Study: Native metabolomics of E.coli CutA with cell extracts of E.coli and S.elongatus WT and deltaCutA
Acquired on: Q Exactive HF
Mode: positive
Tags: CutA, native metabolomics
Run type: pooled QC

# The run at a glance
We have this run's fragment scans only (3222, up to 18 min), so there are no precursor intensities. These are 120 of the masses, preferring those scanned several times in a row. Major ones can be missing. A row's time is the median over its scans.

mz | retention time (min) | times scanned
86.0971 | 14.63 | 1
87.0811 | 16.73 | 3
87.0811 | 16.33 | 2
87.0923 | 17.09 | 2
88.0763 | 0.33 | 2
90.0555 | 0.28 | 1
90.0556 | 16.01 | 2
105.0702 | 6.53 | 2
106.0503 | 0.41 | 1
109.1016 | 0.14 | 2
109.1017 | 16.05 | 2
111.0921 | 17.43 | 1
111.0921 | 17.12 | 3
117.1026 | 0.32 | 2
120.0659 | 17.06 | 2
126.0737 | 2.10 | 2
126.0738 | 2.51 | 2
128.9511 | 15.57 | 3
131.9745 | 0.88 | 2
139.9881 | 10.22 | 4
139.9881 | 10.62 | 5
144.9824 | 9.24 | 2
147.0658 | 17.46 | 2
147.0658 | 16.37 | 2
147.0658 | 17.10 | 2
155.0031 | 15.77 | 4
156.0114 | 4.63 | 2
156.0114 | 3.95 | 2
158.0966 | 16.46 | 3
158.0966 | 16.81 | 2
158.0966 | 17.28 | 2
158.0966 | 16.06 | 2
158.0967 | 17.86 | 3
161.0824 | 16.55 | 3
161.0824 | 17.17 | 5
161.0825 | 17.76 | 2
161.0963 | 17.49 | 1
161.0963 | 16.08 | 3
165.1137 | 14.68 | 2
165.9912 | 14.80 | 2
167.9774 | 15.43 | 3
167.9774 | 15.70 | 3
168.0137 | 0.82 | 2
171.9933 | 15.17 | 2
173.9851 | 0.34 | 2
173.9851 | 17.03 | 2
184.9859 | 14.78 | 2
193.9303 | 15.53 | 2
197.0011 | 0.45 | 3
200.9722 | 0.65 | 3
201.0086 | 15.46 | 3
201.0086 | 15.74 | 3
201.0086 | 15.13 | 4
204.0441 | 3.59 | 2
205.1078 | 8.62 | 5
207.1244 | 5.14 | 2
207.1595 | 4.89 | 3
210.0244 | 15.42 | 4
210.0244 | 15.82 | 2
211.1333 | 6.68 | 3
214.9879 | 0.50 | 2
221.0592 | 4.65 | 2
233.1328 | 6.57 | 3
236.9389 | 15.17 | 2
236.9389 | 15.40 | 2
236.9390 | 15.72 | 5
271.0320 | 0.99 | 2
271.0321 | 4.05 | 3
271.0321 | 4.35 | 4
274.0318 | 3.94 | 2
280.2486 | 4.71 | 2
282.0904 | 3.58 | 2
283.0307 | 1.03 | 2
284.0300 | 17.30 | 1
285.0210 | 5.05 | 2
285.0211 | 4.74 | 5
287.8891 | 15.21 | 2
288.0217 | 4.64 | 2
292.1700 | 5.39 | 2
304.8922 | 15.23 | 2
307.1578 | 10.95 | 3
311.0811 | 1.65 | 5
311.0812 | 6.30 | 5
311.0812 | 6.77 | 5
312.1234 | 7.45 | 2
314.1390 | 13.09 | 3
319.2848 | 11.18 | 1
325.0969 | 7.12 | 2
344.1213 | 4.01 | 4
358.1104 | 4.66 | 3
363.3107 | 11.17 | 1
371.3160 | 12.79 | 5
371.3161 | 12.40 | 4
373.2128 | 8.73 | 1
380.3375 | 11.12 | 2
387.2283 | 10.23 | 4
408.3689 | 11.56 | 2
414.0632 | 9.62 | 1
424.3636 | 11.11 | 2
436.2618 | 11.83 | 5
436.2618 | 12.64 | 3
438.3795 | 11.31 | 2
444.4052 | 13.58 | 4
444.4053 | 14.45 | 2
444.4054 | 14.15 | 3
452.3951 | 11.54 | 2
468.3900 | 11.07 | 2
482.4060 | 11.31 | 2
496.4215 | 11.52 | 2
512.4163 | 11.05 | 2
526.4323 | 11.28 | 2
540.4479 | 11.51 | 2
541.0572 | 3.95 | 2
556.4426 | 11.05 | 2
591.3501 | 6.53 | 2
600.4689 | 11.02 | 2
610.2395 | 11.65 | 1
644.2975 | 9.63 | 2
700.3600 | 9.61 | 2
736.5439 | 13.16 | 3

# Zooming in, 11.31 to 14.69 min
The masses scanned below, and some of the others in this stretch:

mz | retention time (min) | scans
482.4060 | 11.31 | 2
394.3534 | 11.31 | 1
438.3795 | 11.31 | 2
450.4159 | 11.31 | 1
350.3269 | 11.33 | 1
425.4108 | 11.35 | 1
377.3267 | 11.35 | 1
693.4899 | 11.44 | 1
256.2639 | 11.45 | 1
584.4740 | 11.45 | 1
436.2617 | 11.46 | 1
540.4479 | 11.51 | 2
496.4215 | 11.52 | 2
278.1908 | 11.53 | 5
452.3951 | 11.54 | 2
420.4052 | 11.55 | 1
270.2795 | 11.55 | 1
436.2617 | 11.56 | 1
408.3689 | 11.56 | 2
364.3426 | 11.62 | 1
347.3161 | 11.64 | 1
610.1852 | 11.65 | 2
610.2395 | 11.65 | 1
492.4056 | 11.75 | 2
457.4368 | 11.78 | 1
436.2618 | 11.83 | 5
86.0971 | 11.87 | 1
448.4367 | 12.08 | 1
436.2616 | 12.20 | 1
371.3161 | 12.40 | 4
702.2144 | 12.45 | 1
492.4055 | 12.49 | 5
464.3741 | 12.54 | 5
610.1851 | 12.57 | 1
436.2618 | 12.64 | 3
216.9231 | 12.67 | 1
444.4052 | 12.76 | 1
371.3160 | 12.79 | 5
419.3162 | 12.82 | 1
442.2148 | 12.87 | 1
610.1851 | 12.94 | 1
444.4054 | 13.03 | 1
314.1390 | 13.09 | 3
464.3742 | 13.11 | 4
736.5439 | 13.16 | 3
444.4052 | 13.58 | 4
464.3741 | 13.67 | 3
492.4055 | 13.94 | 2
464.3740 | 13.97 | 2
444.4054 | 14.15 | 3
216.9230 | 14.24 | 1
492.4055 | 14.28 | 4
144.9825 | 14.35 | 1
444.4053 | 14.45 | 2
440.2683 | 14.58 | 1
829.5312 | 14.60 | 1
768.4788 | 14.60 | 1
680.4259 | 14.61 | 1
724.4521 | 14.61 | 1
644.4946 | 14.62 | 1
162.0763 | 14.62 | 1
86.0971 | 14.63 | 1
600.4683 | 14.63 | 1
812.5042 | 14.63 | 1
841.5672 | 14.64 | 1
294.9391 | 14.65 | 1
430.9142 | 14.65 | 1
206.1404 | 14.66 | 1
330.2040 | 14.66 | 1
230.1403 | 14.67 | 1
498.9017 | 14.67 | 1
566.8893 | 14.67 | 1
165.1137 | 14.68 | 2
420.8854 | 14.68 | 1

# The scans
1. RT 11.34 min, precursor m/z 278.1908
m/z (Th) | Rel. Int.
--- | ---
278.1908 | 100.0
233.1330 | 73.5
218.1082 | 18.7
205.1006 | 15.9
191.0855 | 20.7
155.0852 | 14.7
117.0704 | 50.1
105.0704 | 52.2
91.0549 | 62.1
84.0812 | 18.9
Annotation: Ion formula C20H24N+; adduct and structure open. Class: Dibenzocycloheptenes.
Assigned peaks:
- 278.1908 precursor
- 233.1330 C18H17+ loss of C2H7N
- 191.0855 C15H11+ loss of C5H13N
- 155.0852 C12H11+ loss of C8H13N
- 117.0704 C9H9+ loss of C11H15N
- 105.0704 C8H9+ loss of C12H15N
- 91.0549 C7H7+ loss of C13H17N
- 84.0812 C5H10N+ loss of C15H14

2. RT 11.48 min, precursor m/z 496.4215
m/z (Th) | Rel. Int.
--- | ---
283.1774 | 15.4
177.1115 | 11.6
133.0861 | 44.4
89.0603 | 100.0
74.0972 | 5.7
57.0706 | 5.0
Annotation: C26H58NO7+; most likely C26H54O7 as [M+NH4]+. No structure assigned. Class: Organooxygen compounds.
Assigned peaks:
- 57.0706 C4H9+

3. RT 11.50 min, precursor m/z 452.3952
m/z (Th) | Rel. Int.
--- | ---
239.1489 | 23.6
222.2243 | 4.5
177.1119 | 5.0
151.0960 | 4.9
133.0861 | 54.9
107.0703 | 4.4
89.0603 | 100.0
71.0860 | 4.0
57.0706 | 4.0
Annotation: [M+NH4]+ of C24H50O6; a weak lead is CCCCCCCCCCCCCCOCCOCCOCCOCCOCCO or something close to it. Class: Organooxygen compounds.
Assigned peaks:
- 239.1489 C10H23O6+
- 107.0703 C4H11O3+
- 71.0860 C5H11+
- 57.0706 C4H9+
Chance of each structure for C24H50O6 [M+NH4]+:
- CCCCCCCCCCCCCCOCCOCCOCCOCCOCCO (0.43)
- none of these (0.57)

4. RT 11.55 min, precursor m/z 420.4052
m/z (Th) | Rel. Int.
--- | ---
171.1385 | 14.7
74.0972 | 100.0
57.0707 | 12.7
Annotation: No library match. No confident formula.

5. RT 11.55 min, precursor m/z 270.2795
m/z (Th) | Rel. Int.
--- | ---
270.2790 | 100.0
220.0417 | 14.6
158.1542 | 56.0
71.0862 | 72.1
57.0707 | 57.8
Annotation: C17H36NO+; most likely C17H35NO as [M+H]+. No structure assigned.
Assigned peaks:
- 270.2790 precursor
- 158.1542 C9H20NO+ loss of C8H16
- 71.0862 C5H11+ loss of C12H25NO
- 57.0707 C4H9+
Chance of each structure for C17H35NO [M+H]+:
- N,N-bis(2-ethylhexyl)formamide, CCCCC(CC)CN(C=O)CC(CC)CCCC (0.15)
- N,N-dioctylformamide, CCCCCCCCN(C=O)CCCCCCCC (0.06)
- N-octylnonanamide, CCCCCCCCNC(=O)CCCCCCCC (0.04)
- none of these (0.75)

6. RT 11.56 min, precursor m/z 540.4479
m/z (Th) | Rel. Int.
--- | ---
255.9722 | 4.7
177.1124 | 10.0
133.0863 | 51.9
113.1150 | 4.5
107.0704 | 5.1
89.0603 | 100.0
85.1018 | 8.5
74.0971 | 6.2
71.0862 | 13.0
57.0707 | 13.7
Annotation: [M+NH4]+ of C28H58O8; a weak lead is CCCCCCCCCCCCCCOCCOCCOCCOCCOCCOCCOCCO or something close to it.
Assigned peaks:
- 107.0704 C4H11O3+
- 85.1018 C6H13+
- 71.0862 C5H11+
- 57.0707 C4H9+

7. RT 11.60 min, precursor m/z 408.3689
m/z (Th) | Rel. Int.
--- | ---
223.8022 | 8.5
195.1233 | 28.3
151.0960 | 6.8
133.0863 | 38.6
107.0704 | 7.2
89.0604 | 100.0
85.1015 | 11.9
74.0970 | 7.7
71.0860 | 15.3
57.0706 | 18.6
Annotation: [M+NH4]+ of C22H46O5; a weak lead is 2-[2-[2-(2-tetradecoxyethoxy)ethoxy]ethoxy]ethanol, CCCCCCCCCCCCCCOCCOCCOCCOCCO or something close to it. Class: Organooxygen compounds.
Assigned peaks:
- 195.1233 C8H19O5+
- 107.0704 C4H11O3+
- 85.1015 C6H13+
- 71.0860 C5H11+
- 57.0706 C4H9+

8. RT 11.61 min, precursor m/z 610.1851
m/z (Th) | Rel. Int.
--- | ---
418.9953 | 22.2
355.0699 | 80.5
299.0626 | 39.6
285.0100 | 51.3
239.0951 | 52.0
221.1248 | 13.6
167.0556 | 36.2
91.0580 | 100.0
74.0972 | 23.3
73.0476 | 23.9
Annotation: Likely siloxane background ion.

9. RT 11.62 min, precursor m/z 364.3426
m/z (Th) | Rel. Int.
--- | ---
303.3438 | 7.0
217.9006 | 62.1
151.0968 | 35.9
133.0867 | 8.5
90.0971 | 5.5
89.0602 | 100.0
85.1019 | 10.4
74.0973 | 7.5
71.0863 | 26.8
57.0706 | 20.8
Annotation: [M+NH4]+ of C20H42O4; a weak lead is 2-[2-(2-tetradecoxyethoxy)ethoxy]ethanol, CCCCCCCCCCCCCCOCCOCCOCCO or something close to it. Class: Organooxygen compounds.
Assigned peaks:
- 151.0968 C6H15O4+
- 85.1019 C6H13+
- 71.0863 C5H11+
- 57.0706 C4H9+

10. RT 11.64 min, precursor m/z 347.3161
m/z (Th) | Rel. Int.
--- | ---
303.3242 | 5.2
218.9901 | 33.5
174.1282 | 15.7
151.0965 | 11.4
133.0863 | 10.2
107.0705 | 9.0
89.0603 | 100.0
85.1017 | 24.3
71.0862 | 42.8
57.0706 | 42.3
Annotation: Appears at about the same time as scan 9, and the two masses fit one molecule, C20H42O4, as [M+NH4]+ there and [M+H]+ here. [M+H]+ of C20H42O4; a weak lead is 2-[2-(2-tetradecoxyethoxy)ethoxy]ethanol, CCCCCCCCCCCCCCOCCOCCOCCO or something close to it.
Assigned peaks:
- 151.0965 C6H15O4+ loss of C14H28
- 107.0705 C4H11O3+
- 85.1017 C6H13+
- 71.0862 C5H11+
- 57.0706 C4H9+
Chance of each structure for C20H42O4 [M+H]+:
- 2-[2-(2-tetradecoxyethoxy)ethoxy]ethanol, CCCCCCCCCCCCCCOCCOCCOCCO (0.40)
- none of these (0.60)

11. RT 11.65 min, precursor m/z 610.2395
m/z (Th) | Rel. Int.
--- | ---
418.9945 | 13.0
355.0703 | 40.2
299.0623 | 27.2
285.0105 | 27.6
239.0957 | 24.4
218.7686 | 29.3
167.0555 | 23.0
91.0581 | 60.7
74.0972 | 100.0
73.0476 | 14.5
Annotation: Likely siloxane background ion.

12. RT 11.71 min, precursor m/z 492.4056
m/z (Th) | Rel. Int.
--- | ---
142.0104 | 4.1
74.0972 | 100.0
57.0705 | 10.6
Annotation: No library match. Candidate ion formulas, none certain: C30H54NO4+, score 0.73. The first would be C30H53NO4 as [M+H]+. Under C30H54NO4+: fragment formulas: 74.0972 C4H12N+, 57.0705 C4H9+.

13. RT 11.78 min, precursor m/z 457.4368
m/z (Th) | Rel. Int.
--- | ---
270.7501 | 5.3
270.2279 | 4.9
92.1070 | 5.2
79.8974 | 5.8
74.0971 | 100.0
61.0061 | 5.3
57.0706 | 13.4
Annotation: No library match. Candidate ion formulas, none certain: C27H57N2O3+, score 0.54. The first would be C27H56N2O3 as [M+H]+. Under C27H57N2O3+: fragments: 74.0971 C4H12N+, 57.0706 C4H9+.

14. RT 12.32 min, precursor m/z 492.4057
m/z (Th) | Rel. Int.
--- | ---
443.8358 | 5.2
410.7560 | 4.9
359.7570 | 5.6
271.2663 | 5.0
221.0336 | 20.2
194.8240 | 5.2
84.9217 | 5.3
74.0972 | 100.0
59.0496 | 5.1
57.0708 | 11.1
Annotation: Ion formula probably C30H54NO4+.
Assigned peaks:
- 59.0496 C3H7O+
- 57.0708 C4H9+

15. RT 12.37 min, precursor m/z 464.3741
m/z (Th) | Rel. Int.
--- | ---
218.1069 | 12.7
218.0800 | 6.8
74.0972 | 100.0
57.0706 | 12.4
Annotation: Ion formula probably C28H50NO4+.
Assigned peaks:
- 74.0972 C4H12N+
- 57.0706 C4H9+

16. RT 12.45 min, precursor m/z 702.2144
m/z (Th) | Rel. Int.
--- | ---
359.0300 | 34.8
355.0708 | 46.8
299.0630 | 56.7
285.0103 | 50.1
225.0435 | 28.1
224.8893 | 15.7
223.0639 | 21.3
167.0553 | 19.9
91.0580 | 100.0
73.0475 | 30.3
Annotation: Likely siloxane background ion.

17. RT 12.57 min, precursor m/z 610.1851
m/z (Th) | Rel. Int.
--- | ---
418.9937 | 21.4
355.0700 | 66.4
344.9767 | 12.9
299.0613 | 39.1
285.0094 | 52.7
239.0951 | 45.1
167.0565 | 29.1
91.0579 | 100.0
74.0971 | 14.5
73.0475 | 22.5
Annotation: Likely siloxane background ion.

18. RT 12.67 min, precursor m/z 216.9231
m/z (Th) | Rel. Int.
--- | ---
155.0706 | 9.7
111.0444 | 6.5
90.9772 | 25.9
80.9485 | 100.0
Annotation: Likely salt cluster ion: C2H2O4ClNa4+.

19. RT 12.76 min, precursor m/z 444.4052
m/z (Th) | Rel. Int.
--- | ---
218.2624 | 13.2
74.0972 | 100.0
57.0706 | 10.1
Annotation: Ion formula probably C26H54NO4+.
Assigned peaks:
- 74.0972 C4H12N+
- 57.0706 C4H9+
Chance of each structure for C26H53NO4 [M+H]+:
- (1-hydroxy-3-octadecoxypropan-2-yl) N-butylcarbamate, CCCCCCCCCCCCCCCCCCOCC(CO)OC(=O)NCCCC (0.07)
- none of these (0.93)

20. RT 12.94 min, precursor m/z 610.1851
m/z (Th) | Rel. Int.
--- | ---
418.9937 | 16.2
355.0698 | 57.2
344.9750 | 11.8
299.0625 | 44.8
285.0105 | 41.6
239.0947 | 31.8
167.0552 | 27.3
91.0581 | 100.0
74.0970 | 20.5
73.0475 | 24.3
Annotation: Likely siloxane background ion.

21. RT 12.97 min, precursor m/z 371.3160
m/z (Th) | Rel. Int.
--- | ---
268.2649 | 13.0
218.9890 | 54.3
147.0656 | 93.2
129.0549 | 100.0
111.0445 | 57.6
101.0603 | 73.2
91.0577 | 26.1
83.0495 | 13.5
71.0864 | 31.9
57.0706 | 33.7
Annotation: Likely Di(2-ethylhexyl) adipate, CCCCC(CC)COC(=O)CCCCC(=O)OCC(CC)CCCC or a close isomer (C22H42O4, [M+H]+). Class: Fatty Acyls.
Assigned peaks:
- 147.0656 C6H11O4+
- 129.0549 C6H9O3+
- 111.0445 C6H7O2+
- 101.0603 C5H9O2+
- 83.0495 C5H7O+
- 71.0864 C5H11+
- 57.0706 C4H9+
Chance of each structure for C22H42O4 [M+H]+:
- Di(2-ethylhexyl) adipate, CCCCC(CC)COC(=O)CCCCC(=O)OCC(CC)CCCC (0.43)
- none of these (0.57)

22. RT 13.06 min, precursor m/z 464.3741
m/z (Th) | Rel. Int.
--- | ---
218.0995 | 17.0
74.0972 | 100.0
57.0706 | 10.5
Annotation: Ion formula C28H50NO4+; adduct and structure open.
Assigned peaks:
- 74.0972 C4H12N+
- 57.0706 C4H9+

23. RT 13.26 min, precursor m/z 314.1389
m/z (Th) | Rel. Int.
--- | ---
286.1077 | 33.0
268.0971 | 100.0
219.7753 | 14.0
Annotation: [M+H]+ of C18H19NO4, probably Coumarin 314, CCOC(=O)c1cc2cc3c4c(c2oc1=O)CCCN4CCC3.
Assigned peaks:
- 286.1077 C16H16NO4+ loss of C2H4
- 268.0971 C16H14NO3+ loss of C2H6O
Chance of each structure for C18H19NO4 [M+H]+:
- Coumarin 314, CCOC(=O)c1cc2cc3c4c(c2oc1=O)CCCN4CCC3 (0.83)
- none of these (0.17)

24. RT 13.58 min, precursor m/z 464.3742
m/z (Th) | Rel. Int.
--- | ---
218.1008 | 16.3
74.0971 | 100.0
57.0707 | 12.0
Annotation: Ion formula probably C28H50NO4+.
Assigned peaks:
- 74.0971 C4H12N+
- 57.0707 C4H9+

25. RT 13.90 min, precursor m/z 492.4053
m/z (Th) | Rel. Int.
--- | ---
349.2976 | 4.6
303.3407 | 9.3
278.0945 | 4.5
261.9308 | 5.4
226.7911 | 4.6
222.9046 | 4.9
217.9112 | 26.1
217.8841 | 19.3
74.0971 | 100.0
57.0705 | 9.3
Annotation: Ion formula probably C30H54NO4+. This scan alone may not settle the call.
Assigned peaks:
- 57.0705 C4H9+

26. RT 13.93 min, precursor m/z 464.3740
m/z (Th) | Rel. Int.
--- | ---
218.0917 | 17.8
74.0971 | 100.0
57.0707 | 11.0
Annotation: Ion formula C28H50NO4+; adduct and structure open.
Assigned peaks:
- 74.0971 C4H12N+
- 57.0707 C4H9+

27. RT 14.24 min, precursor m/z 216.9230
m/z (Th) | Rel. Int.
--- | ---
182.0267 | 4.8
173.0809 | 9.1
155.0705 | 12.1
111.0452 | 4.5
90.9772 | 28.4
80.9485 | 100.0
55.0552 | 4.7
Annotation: Likely salt cluster ion: C2H2O4ClNa4+.

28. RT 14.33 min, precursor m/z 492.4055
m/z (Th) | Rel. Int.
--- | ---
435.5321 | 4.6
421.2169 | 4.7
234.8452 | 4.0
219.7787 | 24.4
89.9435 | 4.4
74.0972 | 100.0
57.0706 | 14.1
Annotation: Ion formula probably C30H54NO4+.
Assigned peaks:
- 57.0706 C4H9+

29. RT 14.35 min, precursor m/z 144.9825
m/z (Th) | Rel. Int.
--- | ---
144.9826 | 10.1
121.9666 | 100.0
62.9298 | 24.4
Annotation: Likely inorganic or metal-containing ion.

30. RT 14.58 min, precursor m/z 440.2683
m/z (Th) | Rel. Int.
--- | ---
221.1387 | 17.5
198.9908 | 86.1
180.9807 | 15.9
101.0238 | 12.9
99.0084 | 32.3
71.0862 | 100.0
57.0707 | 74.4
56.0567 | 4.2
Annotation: [M+NH4]+ of Docusate (C20H38O7S); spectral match. O=S(=O)(O)C(CC(=O)OCC(CC)CCCC)C(=O)OCC(CC)CCCC. Compound class: Lipids and lipid-like molecules / Fatty Acyls.
Assigned peaks:
- 198.9908 C4H7O7S+
- 180.9807 C4H5O6S+
- 101.0238 C4H5O3+
- 99.0084 C4H3O3+
- 71.0862 C5H11+
- 57.0707 C4H9+ from *CCCC

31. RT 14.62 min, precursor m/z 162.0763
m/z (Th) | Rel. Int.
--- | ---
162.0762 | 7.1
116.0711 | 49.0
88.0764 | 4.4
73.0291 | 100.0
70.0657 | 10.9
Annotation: Ion formula C6H12NO4+; adduct and structure open.
Assigned peaks:
- 162.0762 precursor
- 116.0711 C5H10NO2+ loss of CH2O2
- 88.0764 C4H10NO+ loss of C2H2O3
- 73.0291 C3H5O2+ loss of C3H7NO2
- 70.0657 C4H8N+ loss of C2H4O4

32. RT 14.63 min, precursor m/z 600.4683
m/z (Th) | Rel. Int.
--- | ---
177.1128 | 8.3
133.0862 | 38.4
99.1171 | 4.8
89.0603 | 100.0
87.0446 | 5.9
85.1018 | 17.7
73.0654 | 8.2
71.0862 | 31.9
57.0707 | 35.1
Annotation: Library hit: Polidocanol; C30H62O10; [M+NH4]+; CCCCCCCCCCCCOCCOCCOCCOCCOCCOCCOCCOCCOCCO. Chain, branch and double-bond positions are not determined.
Assigned peaks:
- 177.1128 C8H17O4+
- 133.0862 C6H13O3+
- 99.1171 C7H15+
- 89.0603 C4H9O2+
- 87.0446 C4H7O2+
- 85.1018 C6H13+
- 73.0654 C4H9O+
- 71.0862 C5H11+
- 57.0707 C4H9+

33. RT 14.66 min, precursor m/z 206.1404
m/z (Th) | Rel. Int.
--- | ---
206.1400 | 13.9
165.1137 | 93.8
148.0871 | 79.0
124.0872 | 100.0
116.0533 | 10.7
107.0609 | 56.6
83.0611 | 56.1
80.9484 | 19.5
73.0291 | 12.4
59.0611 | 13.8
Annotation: Ion formula C10H16N5+; adduct and structure open.
Assigned peaks:
- 206.1400 precursor
- 165.1137 C8H13N4+ loss of C2H3N
- 148.0871 C8H10N3+ loss of C2H6N2
- 124.0872 C6H10N3+ loss of C4H6N2
- 107.0609 C6H7N2+ loss of C4H9N3
- 83.0611 C4H7N2+ loss of C6H9N3
- 59.0611 C2H7N2+ loss of C8H9N3

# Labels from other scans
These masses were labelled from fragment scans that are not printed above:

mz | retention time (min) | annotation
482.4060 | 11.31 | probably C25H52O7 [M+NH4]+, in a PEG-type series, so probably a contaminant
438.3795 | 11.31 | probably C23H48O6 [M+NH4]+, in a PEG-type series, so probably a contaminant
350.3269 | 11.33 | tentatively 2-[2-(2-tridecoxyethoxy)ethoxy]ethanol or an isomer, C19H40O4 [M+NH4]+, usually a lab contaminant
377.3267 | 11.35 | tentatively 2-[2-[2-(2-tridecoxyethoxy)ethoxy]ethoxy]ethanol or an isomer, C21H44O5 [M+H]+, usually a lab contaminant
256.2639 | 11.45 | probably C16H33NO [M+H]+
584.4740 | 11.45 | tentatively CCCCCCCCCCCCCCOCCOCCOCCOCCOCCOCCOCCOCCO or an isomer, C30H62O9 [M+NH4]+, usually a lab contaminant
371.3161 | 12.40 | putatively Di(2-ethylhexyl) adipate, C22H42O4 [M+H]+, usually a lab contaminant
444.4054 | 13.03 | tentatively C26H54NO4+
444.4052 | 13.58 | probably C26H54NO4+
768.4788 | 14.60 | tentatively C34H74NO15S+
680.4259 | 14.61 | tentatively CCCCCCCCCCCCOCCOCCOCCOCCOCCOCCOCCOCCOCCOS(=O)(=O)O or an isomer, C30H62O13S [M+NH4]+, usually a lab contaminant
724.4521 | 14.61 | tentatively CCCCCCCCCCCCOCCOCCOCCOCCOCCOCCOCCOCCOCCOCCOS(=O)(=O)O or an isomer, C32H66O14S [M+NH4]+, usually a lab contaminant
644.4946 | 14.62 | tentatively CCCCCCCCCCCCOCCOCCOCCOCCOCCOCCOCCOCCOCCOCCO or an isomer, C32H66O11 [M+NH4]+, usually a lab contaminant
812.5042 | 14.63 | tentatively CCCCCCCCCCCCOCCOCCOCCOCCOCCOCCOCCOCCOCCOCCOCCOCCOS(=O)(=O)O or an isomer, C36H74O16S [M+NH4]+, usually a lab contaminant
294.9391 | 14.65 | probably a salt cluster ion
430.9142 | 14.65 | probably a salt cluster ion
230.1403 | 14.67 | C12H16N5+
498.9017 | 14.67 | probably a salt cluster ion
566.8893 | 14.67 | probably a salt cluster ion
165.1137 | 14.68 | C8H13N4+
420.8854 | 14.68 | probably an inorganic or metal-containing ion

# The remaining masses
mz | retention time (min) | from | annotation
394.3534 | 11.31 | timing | probably [M+NH4]+ of the molecule that gives 377.3267 (C21H44O5), usually a lab contaminant
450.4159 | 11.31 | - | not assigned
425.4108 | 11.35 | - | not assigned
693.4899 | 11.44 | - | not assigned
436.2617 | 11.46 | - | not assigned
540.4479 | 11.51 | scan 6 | tentatively CCCCCCCCCCCCCCOCCOCCOCCOCCOCCOCCOCCO or an isomer, C28H58O8 [M+NH4]+, usually a lab contaminant
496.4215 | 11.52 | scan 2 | probably C26H54O7 [M+NH4]+, in a PEG-type series, so probably a contaminant
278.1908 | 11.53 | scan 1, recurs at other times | C20H24N+ (perhaps background, or a peak's tail)
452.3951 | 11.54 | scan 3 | tentatively CCCCCCCCCCCCCCOCCOCCOCCOCCOCCO or an isomer, C24H50O6 [M+NH4]+, usually a lab contaminant
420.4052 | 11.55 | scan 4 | not assigned
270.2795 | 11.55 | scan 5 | probably C17H35NO [M+H]+
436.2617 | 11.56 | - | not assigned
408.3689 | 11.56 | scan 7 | tentatively 2-[2-[2-(2-tetradecoxyethoxy)ethoxy]ethoxy]ethanol or an isomer, C22H46O5 [M+NH4]+, usually a lab contaminant
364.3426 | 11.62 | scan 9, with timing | probably [M+NH4]+ of the molecule that gives 347.3161 (tentatively 2-[2-(2-tetradecoxyethoxy)ethoxy]ethanol or an isomer), usually a lab contaminant
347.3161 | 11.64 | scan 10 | tentatively 2-[2-(2-tetradecoxyethoxy)ethoxy]ethanol or an isomer, C20H42O4 [M+H]+, usually a lab contaminant
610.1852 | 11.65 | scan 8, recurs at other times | probably a siloxane background ion (perhaps background, or a peak's tail)
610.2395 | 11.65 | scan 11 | probably a siloxane background ion
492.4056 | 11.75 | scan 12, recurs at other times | not assigned (perhaps background, or a peak's tail)
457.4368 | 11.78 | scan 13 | not assigned
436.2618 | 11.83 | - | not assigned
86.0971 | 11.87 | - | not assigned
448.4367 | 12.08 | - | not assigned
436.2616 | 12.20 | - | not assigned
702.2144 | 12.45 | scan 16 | probably a siloxane background ion
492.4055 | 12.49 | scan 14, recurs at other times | tentatively C30H54NO4+ (perhaps background, or a peak's tail)
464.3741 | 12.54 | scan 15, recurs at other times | tentatively C28H50NO4+ (perhaps background, or a peak's tail)
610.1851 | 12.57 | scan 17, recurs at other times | probably a siloxane background ion (perhaps background, or a peak's tail)
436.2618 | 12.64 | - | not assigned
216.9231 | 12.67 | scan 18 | probably a salt cluster ion
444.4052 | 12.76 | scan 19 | tentatively C26H54NO4+
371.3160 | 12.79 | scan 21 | likely Di(2-ethylhexyl) adipate or an isomer, C22H42O4 [M+H]+, usually a lab contaminant
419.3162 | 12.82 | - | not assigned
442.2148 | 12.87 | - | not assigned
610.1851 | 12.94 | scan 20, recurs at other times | probably a siloxane background ion (perhaps background, or a peak's tail)
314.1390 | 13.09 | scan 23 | likely Coumarin 314, C18H19NO4 [M+H]+, usually a lab contaminant
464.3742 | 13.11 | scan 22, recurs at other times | C28H50NO4+ (perhaps background, or a peak's tail)
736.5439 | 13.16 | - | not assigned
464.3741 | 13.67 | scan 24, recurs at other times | tentatively C28H50NO4+ (perhaps background, or a peak's tail)
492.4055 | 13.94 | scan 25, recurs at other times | tentatively C30H54NO4+ (perhaps background, or a peak's tail)
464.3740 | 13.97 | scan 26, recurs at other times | C28H50NO4+ (perhaps background, or a peak's tail)
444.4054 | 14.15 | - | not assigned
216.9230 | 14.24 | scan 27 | probably a salt cluster ion
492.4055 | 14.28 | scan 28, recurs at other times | tentatively C30H54NO4+ (perhaps background, or a peak's tail)
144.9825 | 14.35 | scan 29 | probably an inorganic or metal-containing ion
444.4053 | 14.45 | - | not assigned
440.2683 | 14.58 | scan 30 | putatively Docusate, C20H38O7S [M+NH4]+, usually a lab contaminant
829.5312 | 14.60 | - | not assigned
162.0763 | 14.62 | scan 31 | C6H12NO4+
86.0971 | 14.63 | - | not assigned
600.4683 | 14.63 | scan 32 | putatively Polidocanol or an isomer, C30H62O10 [M+NH4]+, usually a lab contaminant
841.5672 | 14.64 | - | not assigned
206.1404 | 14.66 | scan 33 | C10H16N5+
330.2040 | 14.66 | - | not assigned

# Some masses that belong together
- At 11.35 min, 2 masses probably come from one molecule, tentatively 2-[2-[2-(2-tridecoxyethoxy)ethoxy]ethoxy]ethanol or an isomer (C21H44O5), usually a lab contaminant: 377.3267 [M+H]+ and 394.3534 [M+NH4]+.
- At 11.64 min, 2 masses probably come from one molecule, tentatively 2-[2-(2-tetradecoxyethoxy)ethoxy]ethanol or an isomer (C20H42O4), usually a lab contaminant: 347.3161 [M+H]+ and 364.3426 [M+NH4]+.